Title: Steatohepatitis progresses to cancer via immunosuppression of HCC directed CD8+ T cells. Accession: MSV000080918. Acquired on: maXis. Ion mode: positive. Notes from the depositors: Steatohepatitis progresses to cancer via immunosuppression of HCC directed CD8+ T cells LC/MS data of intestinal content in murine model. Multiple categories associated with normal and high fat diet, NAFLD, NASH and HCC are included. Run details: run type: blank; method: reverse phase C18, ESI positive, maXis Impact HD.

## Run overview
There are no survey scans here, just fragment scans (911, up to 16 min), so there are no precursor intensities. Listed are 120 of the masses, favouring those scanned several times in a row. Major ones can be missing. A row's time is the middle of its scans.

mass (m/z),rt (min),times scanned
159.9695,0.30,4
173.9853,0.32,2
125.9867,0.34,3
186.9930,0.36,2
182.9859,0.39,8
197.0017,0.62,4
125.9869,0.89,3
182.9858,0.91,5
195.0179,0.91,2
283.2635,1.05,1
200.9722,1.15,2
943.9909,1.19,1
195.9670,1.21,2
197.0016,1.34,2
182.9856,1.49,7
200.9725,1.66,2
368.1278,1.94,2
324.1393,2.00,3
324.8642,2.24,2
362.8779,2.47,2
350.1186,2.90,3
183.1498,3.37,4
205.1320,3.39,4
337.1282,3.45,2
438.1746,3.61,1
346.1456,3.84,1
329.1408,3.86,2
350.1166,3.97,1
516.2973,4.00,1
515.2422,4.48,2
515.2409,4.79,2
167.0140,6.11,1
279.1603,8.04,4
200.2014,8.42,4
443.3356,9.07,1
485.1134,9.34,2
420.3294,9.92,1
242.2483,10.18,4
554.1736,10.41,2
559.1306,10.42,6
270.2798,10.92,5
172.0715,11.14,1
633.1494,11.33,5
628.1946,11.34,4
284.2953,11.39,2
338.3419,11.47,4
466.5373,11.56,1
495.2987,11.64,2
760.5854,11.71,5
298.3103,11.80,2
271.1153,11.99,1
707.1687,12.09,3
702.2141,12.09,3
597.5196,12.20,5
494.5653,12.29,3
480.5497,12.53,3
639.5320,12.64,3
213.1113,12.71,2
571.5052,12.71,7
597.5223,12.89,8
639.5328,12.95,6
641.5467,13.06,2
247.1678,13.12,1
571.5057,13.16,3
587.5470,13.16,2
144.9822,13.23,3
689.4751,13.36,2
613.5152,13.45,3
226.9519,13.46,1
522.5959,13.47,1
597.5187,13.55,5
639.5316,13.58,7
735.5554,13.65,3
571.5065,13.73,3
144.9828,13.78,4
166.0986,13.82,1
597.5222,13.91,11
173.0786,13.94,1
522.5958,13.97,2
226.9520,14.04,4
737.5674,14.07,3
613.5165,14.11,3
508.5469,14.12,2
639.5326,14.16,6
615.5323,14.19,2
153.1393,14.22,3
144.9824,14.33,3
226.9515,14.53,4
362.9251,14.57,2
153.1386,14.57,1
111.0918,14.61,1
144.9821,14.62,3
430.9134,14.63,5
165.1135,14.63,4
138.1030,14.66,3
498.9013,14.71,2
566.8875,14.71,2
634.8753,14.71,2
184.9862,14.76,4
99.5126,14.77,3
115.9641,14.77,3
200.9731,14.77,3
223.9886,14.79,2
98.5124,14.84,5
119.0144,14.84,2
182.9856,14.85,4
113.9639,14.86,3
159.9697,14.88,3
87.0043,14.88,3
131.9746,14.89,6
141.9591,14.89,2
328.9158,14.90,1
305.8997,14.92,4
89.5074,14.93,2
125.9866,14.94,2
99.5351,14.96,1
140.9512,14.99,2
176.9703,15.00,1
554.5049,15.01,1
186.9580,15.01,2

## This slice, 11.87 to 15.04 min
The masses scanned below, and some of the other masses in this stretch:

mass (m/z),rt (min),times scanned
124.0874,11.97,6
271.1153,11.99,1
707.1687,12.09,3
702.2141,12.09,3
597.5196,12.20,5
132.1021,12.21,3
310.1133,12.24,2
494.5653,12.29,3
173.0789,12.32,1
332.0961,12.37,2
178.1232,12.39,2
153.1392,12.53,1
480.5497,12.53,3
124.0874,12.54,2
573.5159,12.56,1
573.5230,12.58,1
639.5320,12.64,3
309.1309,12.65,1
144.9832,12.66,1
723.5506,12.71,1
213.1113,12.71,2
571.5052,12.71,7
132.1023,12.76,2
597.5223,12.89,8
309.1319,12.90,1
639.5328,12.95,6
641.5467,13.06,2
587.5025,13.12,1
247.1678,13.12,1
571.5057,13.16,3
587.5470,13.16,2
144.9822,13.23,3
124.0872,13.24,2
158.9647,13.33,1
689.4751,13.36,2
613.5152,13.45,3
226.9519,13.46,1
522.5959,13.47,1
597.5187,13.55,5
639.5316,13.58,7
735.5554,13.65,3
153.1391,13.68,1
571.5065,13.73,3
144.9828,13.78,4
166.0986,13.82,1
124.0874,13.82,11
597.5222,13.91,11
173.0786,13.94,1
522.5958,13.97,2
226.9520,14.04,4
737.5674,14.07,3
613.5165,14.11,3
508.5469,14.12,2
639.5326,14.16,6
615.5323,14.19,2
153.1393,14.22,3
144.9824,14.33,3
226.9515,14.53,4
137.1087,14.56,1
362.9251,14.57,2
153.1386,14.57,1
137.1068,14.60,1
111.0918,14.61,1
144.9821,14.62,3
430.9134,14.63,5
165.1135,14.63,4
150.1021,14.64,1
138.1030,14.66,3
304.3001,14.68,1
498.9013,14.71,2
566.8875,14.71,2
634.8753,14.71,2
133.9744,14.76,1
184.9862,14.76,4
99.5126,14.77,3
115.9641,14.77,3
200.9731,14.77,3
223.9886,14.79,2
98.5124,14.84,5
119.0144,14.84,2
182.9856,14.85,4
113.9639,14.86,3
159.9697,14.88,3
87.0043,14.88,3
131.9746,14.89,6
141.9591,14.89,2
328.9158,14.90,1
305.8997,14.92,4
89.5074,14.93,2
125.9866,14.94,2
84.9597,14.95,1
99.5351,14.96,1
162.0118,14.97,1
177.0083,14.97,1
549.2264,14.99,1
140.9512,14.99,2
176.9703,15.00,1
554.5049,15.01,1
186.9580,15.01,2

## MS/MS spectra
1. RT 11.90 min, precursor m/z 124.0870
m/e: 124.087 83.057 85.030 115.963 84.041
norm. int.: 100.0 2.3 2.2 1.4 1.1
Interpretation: The ion is C6H10N3+. A better scan would help confirm this.

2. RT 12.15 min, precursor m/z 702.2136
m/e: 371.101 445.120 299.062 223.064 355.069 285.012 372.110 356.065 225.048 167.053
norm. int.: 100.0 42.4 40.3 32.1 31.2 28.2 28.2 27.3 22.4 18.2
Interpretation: Likely siloxane background ion. (p = 0.95)

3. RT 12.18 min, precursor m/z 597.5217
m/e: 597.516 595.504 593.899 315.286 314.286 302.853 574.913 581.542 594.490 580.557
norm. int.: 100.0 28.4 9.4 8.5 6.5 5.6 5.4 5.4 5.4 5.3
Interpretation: The ion is C38H70NaO3+. This ion alone may not settle the call.

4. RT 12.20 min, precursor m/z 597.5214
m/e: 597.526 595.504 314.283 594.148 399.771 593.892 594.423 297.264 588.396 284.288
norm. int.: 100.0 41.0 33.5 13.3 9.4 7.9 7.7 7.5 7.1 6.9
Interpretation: The ion is C38H70NaO3+. This ion alone may not settle the call.

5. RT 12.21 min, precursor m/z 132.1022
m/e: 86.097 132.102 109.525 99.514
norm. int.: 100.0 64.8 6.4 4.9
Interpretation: Ion C6H14NO2+, likely [M+H]+ of C6H13NO2; structure open. (p = 0.92). Class: Carboxylic acids and derivatives. A better scan would help confirm this.
Fragment ions:
m/z 86.097 C5H12N+ (loss of CH2O2)
m/z 132.102 precursor
Chance of each structure for C6H13NO2 [M+H]+:
0.09 2-(propylamino)propanoic acid, CCCNC(C)C(=O)O
0.08 Leucine, CC(C)CC(N)C(=O)O
0.83 something else

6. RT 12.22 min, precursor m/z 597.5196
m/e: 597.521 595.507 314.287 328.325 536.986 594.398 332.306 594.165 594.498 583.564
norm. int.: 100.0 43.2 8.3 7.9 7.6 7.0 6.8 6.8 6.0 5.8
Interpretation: The ion is C38H70NaO3+. This ion alone may not settle the call.

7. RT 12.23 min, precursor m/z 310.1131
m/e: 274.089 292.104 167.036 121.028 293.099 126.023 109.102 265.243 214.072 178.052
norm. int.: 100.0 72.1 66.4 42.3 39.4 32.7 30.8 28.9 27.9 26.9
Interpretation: [M+H]+ of C11H19NO9; probably N-acetylneuraminate, CC(=O)NC1C(O)CC(O)(C(=O)O)OC1C(O)C(O)CO or a near isomer. (p = 0.89). Class: Organooxygen compounds.
Fragment ions:
m/z 109.102 C8H13+
m/z 121.028 C7H5O2+
m/z 178.052 C9H8NO3+
m/z 214.072 C9H12NO5+
m/z 274.089 C11H16NO7+ (loss of 2 H2O)
m/z 292.104 C11H18NO8+ (loss of H2O)
Chance of each structure for C11H19NO9 [M+H]+:
0.32 N-acetylneuraminate, CC(=O)NC1C(O)CC(O)(C(=O)O)OC1C(O)C(O)CO
0.25 CC(=O)NC1C(O)CC2(OC1C(O)C(O)CO)OC2(O)O
0.19 CC(=O)NC(C(O)C(O)CO)C1OC(O)(C(=O)O)CC1O
0.05 CC(=O)NC1C(O)CC(O)(C(=O)O)OC(C(O)CO)C1O
0.19 something else

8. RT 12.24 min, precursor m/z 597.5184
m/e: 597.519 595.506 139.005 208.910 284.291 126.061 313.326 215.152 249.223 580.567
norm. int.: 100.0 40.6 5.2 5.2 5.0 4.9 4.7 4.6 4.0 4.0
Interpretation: Tentative composition C38H70NaO3+. This ion alone may not settle the call.

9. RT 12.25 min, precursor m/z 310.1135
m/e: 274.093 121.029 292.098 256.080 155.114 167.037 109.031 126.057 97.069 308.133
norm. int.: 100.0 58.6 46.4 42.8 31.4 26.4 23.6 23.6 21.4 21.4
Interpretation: Tentatively N-acetylneuraminate, CC(=O)NC1C(O)CC(O)(C(=O)O)OC1C(O)C(O)CO or a related isomer (C11H19NO9, [M+H]+). (p = 0.67). Class: Organooxygen compounds.
Fragment ions:
m/z 121.029 C7H5O2+
m/z 126.057 C6H8NO2+
m/z 256.080 C11H14NO6+ (loss of 3 H2O)
m/z 274.093 C11H16NO7+ (loss of 2 H2O)
Chance of each structure for C11H19NO9 [M+H]+:
0.44 N-acetylneuraminate, CC(=O)NC1C(O)CC(O)(C(=O)O)OC1C(O)C(O)CO
0.14 CC(=O)NC(C(O)C(O)CO)C1OC(O)(C(=O)O)CC1O
0.12 Aceneuramic acid, CC(=O)NC(C(O)CC(=O)C(=O)O)C(O)C(O)C(O)CO
0.04 CC(=O)NC1C(O)CC2(OC1C(O)C(O)CO)OC2(O)O
0.03 CC(=O)NC1C(O)CC(O)(C(=O)O)OC(C(O)CO)C1O
0.23 something else

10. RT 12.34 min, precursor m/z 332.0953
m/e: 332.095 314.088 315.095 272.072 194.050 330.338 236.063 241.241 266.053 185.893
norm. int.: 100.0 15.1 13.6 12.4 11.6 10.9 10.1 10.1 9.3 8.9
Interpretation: Tentative composition C11H19NNaO9+. A better scan would help confirm this.

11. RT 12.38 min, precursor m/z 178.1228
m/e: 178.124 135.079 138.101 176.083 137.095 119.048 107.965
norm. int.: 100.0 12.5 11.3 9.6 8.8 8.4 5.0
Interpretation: Tentative composition C11H16NO+. (p = 0.65).
Fragment ions:
m/z 119.048 C8H7O+ (loss of C3H9N)
m/z 135.079 C9H11O+ (loss of C2H5N)
m/z 137.095 C9H13O+ (loss of C2H3N)
m/z 178.124 precursor

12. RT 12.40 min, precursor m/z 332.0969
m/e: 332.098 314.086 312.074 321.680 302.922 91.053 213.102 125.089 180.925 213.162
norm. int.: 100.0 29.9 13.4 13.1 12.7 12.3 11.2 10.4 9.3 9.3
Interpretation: Tentative composition C11H19NNaO9+. A better scan would help confirm this.

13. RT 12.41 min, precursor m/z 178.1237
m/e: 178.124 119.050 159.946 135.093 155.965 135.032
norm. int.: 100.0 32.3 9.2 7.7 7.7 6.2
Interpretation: The ion is C11H16NO+. A better scan would help confirm this. (p = 0.93).
Fragment ions:
m/z 119.050 C8H7O+ (loss of C3H9N)
m/z 178.124 precursor

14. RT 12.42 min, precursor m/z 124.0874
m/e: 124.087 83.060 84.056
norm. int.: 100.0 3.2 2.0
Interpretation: The ion is C6H10N3+. A better scan would help confirm this. (p = 0.94).
Fragment ions:
m/z 83.060 C4H7N2+ (loss of C2H3N)
m/z 84.056 C3H6N3+ (loss of C3H4)
m/z 124.087 precursor

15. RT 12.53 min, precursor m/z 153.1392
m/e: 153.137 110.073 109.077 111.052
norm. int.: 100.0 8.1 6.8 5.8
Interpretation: Tentative composition C9H17N2+. A better scan would help confirm this.

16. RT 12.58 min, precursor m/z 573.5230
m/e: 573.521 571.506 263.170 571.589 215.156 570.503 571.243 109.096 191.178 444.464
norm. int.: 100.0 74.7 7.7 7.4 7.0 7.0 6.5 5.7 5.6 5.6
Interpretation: Tentative composition C38H69O3+. This ion alone may not settle the call.

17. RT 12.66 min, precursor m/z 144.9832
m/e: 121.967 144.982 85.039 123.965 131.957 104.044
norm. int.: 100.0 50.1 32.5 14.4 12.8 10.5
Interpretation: Tentative composition C2H7ClO3P+. A better scan would help confirm this. Much of the strong signal is not assigned to this ion.

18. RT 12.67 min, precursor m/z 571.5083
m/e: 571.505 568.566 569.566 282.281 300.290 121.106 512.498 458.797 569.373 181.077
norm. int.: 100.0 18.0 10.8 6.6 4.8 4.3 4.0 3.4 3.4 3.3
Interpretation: Tentative composition C36H68NaO3+. This ion alone may not settle the call.

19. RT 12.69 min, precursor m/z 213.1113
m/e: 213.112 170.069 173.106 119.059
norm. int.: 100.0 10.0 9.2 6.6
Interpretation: Tentative composition C10H14N4Na+. (p = 0.52).
Fragment ions:
m/z 170.069 C8H9N3Na+ (loss of C2H5N)
m/z 173.106 C9H14N2Na+ (loss of CN2)
m/z 213.112 precursor

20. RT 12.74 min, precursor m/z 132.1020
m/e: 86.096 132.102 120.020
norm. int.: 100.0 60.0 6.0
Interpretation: Tentatively Leucine, CC(C)CC(N)C(=O)O or a related isomer (C6H13NO2, [M+H]+). (p = 0.60). Class: Carboxylic acids and derivatives. A better scan would help confirm this.
Fragment ions:
m/z 86.096 C5H12N+ (loss of CH2O2)
m/z 132.102 precursor

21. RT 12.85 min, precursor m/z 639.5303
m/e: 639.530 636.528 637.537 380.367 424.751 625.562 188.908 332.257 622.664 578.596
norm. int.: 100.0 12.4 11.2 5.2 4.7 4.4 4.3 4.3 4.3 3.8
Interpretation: Tentative composition C40H72NaO4+. This ion alone may not settle the call.

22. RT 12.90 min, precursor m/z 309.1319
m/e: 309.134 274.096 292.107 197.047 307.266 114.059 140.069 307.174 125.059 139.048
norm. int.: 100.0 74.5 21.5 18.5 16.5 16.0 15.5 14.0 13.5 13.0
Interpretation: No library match. Candidate ion formulas, none certain: C15H18N4NaO2+, score 0.09. Losses from the precursor: NH3 to 292.107, H2O + NH3 to 274.096.

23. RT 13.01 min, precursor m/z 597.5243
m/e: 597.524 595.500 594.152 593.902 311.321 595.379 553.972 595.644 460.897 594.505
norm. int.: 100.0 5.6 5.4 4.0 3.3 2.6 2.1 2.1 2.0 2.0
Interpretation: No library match. No confident formula.

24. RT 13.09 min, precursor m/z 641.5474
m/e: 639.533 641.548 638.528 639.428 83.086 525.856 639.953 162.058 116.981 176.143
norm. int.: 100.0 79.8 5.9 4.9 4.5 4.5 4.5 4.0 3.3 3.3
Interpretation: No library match. Candidate ion formulas, none certain: C37H73N2O6+, score 0.13.

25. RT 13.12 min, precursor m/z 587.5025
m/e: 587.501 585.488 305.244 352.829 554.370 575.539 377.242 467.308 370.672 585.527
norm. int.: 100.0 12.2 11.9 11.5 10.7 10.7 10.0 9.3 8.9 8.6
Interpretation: Tentative composition C38H67O4+. A better scan would help confirm this.

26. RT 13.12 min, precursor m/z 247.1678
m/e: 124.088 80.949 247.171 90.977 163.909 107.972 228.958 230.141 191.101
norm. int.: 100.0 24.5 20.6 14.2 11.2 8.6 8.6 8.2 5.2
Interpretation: Tentative composition C12H19N6+. A better scan would help confirm this. (p = 0.88).
Fragment ions:
m/z 124.088 C6H10N3+
m/z 230.141 C12H16N5+ (loss of NH3)

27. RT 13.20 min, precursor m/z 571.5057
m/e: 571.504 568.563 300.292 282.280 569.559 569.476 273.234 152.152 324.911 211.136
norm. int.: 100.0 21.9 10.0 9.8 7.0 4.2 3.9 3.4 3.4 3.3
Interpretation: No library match. No confident formula.

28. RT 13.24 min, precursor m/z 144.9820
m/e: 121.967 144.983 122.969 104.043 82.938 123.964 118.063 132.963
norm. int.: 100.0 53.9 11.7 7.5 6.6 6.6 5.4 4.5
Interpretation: Likely inorganic or metal-containing ion. (p = 0.80)

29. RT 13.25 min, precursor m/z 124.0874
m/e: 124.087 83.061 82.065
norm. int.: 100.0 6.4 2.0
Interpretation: The ion is C6H10N3+. A better scan would help confirm this. (p = 0.93).
Fragment ions:
m/z 82.065 C5H8N+ (loss of CH2N2)
m/z 83.061 C4H7N2+ (loss of C2H3N)
m/z 124.087 precursor

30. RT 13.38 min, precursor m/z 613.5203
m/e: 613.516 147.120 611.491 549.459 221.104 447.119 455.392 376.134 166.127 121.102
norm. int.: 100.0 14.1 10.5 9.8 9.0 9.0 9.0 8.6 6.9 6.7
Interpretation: Tentative composition C38H70NaO4+. This ion alone may not settle the call.

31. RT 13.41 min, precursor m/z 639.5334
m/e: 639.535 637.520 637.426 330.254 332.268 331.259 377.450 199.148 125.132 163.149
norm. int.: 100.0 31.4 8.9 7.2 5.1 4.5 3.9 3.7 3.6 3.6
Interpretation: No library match. No confident formula. Fragments with one fitting formula: 163.149 C12H19+, 125.132 C9H17+.

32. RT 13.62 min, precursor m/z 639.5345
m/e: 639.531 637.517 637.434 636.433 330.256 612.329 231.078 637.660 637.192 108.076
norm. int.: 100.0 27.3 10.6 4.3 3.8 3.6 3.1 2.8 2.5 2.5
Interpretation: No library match. No confident formula.

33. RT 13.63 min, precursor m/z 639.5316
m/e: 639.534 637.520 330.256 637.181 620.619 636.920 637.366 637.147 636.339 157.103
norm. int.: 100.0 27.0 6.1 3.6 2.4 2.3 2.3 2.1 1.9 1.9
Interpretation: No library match. Candidate ion formulas, none certain: C42H71O4+, score 0.08.

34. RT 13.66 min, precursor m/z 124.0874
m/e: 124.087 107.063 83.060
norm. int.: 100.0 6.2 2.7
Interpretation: The ion is C6H10N3+. A better scan would help confirm this.

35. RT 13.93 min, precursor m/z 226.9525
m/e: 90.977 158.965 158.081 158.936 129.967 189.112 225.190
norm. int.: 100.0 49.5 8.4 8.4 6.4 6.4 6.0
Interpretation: Likely salt cluster ion. (p = 0.80)

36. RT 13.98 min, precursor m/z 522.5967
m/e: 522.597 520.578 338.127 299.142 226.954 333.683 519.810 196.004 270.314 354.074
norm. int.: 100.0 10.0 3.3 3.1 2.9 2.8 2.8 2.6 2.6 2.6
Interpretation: Tentative composition C36H76N+.

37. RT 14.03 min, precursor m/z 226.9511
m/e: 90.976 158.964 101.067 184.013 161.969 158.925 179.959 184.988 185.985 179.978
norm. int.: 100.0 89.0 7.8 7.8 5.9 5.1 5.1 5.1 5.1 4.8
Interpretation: Likely salt cluster ion. A better scan would help confirm this. (p = 0.95)

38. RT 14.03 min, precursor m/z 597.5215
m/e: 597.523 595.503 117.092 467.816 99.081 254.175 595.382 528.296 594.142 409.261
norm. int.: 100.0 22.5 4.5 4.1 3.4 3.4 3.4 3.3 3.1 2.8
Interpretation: Tentative composition C40H69O3+. This ion alone may not settle the call.

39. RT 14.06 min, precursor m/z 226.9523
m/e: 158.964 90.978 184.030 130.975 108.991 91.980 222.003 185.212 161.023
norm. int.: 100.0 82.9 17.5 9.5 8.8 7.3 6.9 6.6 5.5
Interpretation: Likely salt cluster ion. A better scan would help confirm this. (p = 0.95)

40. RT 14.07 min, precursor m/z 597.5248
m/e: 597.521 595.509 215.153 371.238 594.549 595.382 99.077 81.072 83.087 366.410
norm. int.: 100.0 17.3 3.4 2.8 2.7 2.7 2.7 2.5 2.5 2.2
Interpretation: Tentative composition C40H69O3+. This ion alone may not settle the call.

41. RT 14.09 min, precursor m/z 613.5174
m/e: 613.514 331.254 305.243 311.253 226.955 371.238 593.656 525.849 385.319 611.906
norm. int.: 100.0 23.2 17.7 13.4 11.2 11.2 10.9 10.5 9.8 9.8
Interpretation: Tentative composition C38H70NaO4+.

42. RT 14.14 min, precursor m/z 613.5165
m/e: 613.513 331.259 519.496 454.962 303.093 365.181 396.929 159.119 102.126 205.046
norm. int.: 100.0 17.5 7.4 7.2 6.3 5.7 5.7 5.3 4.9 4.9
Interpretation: Tentative composition C40H69O4+. A better scan would help confirm this.

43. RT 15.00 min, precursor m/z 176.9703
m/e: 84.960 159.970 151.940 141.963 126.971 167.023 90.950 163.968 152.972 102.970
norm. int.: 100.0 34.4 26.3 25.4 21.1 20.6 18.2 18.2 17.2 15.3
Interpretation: Tentative composition CH7O6P2+. Much of the strong signal is not assigned to this ion.

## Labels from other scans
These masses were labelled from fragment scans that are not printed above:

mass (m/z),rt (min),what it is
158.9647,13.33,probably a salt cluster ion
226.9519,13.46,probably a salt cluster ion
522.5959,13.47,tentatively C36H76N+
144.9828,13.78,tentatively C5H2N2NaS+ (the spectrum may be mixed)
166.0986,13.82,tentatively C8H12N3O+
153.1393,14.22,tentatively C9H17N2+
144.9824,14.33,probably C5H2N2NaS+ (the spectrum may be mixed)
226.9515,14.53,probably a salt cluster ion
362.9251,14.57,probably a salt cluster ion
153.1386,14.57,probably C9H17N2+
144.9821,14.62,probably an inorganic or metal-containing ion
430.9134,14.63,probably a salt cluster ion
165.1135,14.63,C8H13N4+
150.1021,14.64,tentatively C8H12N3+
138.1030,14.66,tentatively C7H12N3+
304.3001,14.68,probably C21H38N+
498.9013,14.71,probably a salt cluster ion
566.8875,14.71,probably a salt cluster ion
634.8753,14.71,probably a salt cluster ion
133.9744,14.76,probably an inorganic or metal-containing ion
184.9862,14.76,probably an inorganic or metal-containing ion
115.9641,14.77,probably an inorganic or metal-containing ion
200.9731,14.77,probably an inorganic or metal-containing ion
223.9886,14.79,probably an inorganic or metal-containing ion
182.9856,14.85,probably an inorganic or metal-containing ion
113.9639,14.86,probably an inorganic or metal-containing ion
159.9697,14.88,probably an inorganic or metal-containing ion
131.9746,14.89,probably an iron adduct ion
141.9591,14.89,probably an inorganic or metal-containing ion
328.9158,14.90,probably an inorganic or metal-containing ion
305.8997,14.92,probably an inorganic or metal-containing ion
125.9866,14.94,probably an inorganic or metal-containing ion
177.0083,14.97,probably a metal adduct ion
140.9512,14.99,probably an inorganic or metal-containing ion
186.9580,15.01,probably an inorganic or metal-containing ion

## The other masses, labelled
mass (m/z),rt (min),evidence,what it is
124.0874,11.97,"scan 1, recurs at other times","probably C6H10N3+ (perhaps background, or a peak's tail)"
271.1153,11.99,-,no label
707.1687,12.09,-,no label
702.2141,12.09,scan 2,probably a siloxane background ion
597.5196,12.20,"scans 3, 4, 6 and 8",probably C38H70NaO3+
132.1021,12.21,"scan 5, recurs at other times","probably C6H13NO2 [M+H]+ (perhaps background, or a peak's tail)"
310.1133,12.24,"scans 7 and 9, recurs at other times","likely N-acetylneuraminate or an isomer, C11H19NO9 [M+H]+ (perhaps background, or a peak's tail)"
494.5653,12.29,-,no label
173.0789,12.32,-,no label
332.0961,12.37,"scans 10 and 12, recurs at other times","tentatively C11H19NNaO9+ (perhaps background, or a peak's tail)"
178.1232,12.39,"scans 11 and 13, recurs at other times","tentatively C11H16NO+ (perhaps background, or a peak's tail)"
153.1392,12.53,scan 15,tentatively C9H17N2+
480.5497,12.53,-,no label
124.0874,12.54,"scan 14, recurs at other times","probably C6H10N3+ (perhaps background, or a peak's tail)"
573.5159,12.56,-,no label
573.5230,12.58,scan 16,tentatively C38H69O3+
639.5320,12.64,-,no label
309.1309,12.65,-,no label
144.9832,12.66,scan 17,tentatively C2H7ClO3P+ (the spectrum may be mixed)
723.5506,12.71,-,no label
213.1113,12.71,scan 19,tentatively C10H14N4Na+
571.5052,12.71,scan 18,tentatively C36H68NaO3+
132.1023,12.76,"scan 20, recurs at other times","tentatively Leucine or an isomer, C6H13NO2 [M+H]+ (perhaps background, or a peak's tail)"
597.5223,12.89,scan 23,no label
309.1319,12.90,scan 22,no label
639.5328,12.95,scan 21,tentatively C40H72NaO4+
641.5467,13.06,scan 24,no label
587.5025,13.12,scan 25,tentatively C38H67O4+
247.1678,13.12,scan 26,tentatively C12H19N6+
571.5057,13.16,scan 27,no label
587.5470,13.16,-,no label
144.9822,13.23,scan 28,probably an inorganic or metal-containing ion
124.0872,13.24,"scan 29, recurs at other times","probably C6H10N3+ (perhaps background, or a peak's tail)"
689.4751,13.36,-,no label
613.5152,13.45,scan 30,tentatively C38H70NaO4+
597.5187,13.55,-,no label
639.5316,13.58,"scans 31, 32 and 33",no label
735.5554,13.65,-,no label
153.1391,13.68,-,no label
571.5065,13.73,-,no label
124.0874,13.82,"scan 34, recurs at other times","probably C6H10N3+ (perhaps background, or a peak's tail)"
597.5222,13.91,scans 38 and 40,tentatively C40H69O3+
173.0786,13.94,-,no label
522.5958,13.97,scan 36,tentatively C36H76N+
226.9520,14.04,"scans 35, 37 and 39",probably a salt cluster ion
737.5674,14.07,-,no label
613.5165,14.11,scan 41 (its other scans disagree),tentatively C38H70NaO4+
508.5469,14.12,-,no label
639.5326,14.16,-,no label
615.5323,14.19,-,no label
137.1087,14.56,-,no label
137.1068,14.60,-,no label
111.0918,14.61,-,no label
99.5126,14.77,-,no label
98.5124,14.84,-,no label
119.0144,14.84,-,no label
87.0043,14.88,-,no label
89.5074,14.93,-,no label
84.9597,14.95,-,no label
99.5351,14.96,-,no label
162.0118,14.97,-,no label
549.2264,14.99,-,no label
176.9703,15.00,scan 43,tentatively CH7O6P2+ (the spectrum may be mixed)
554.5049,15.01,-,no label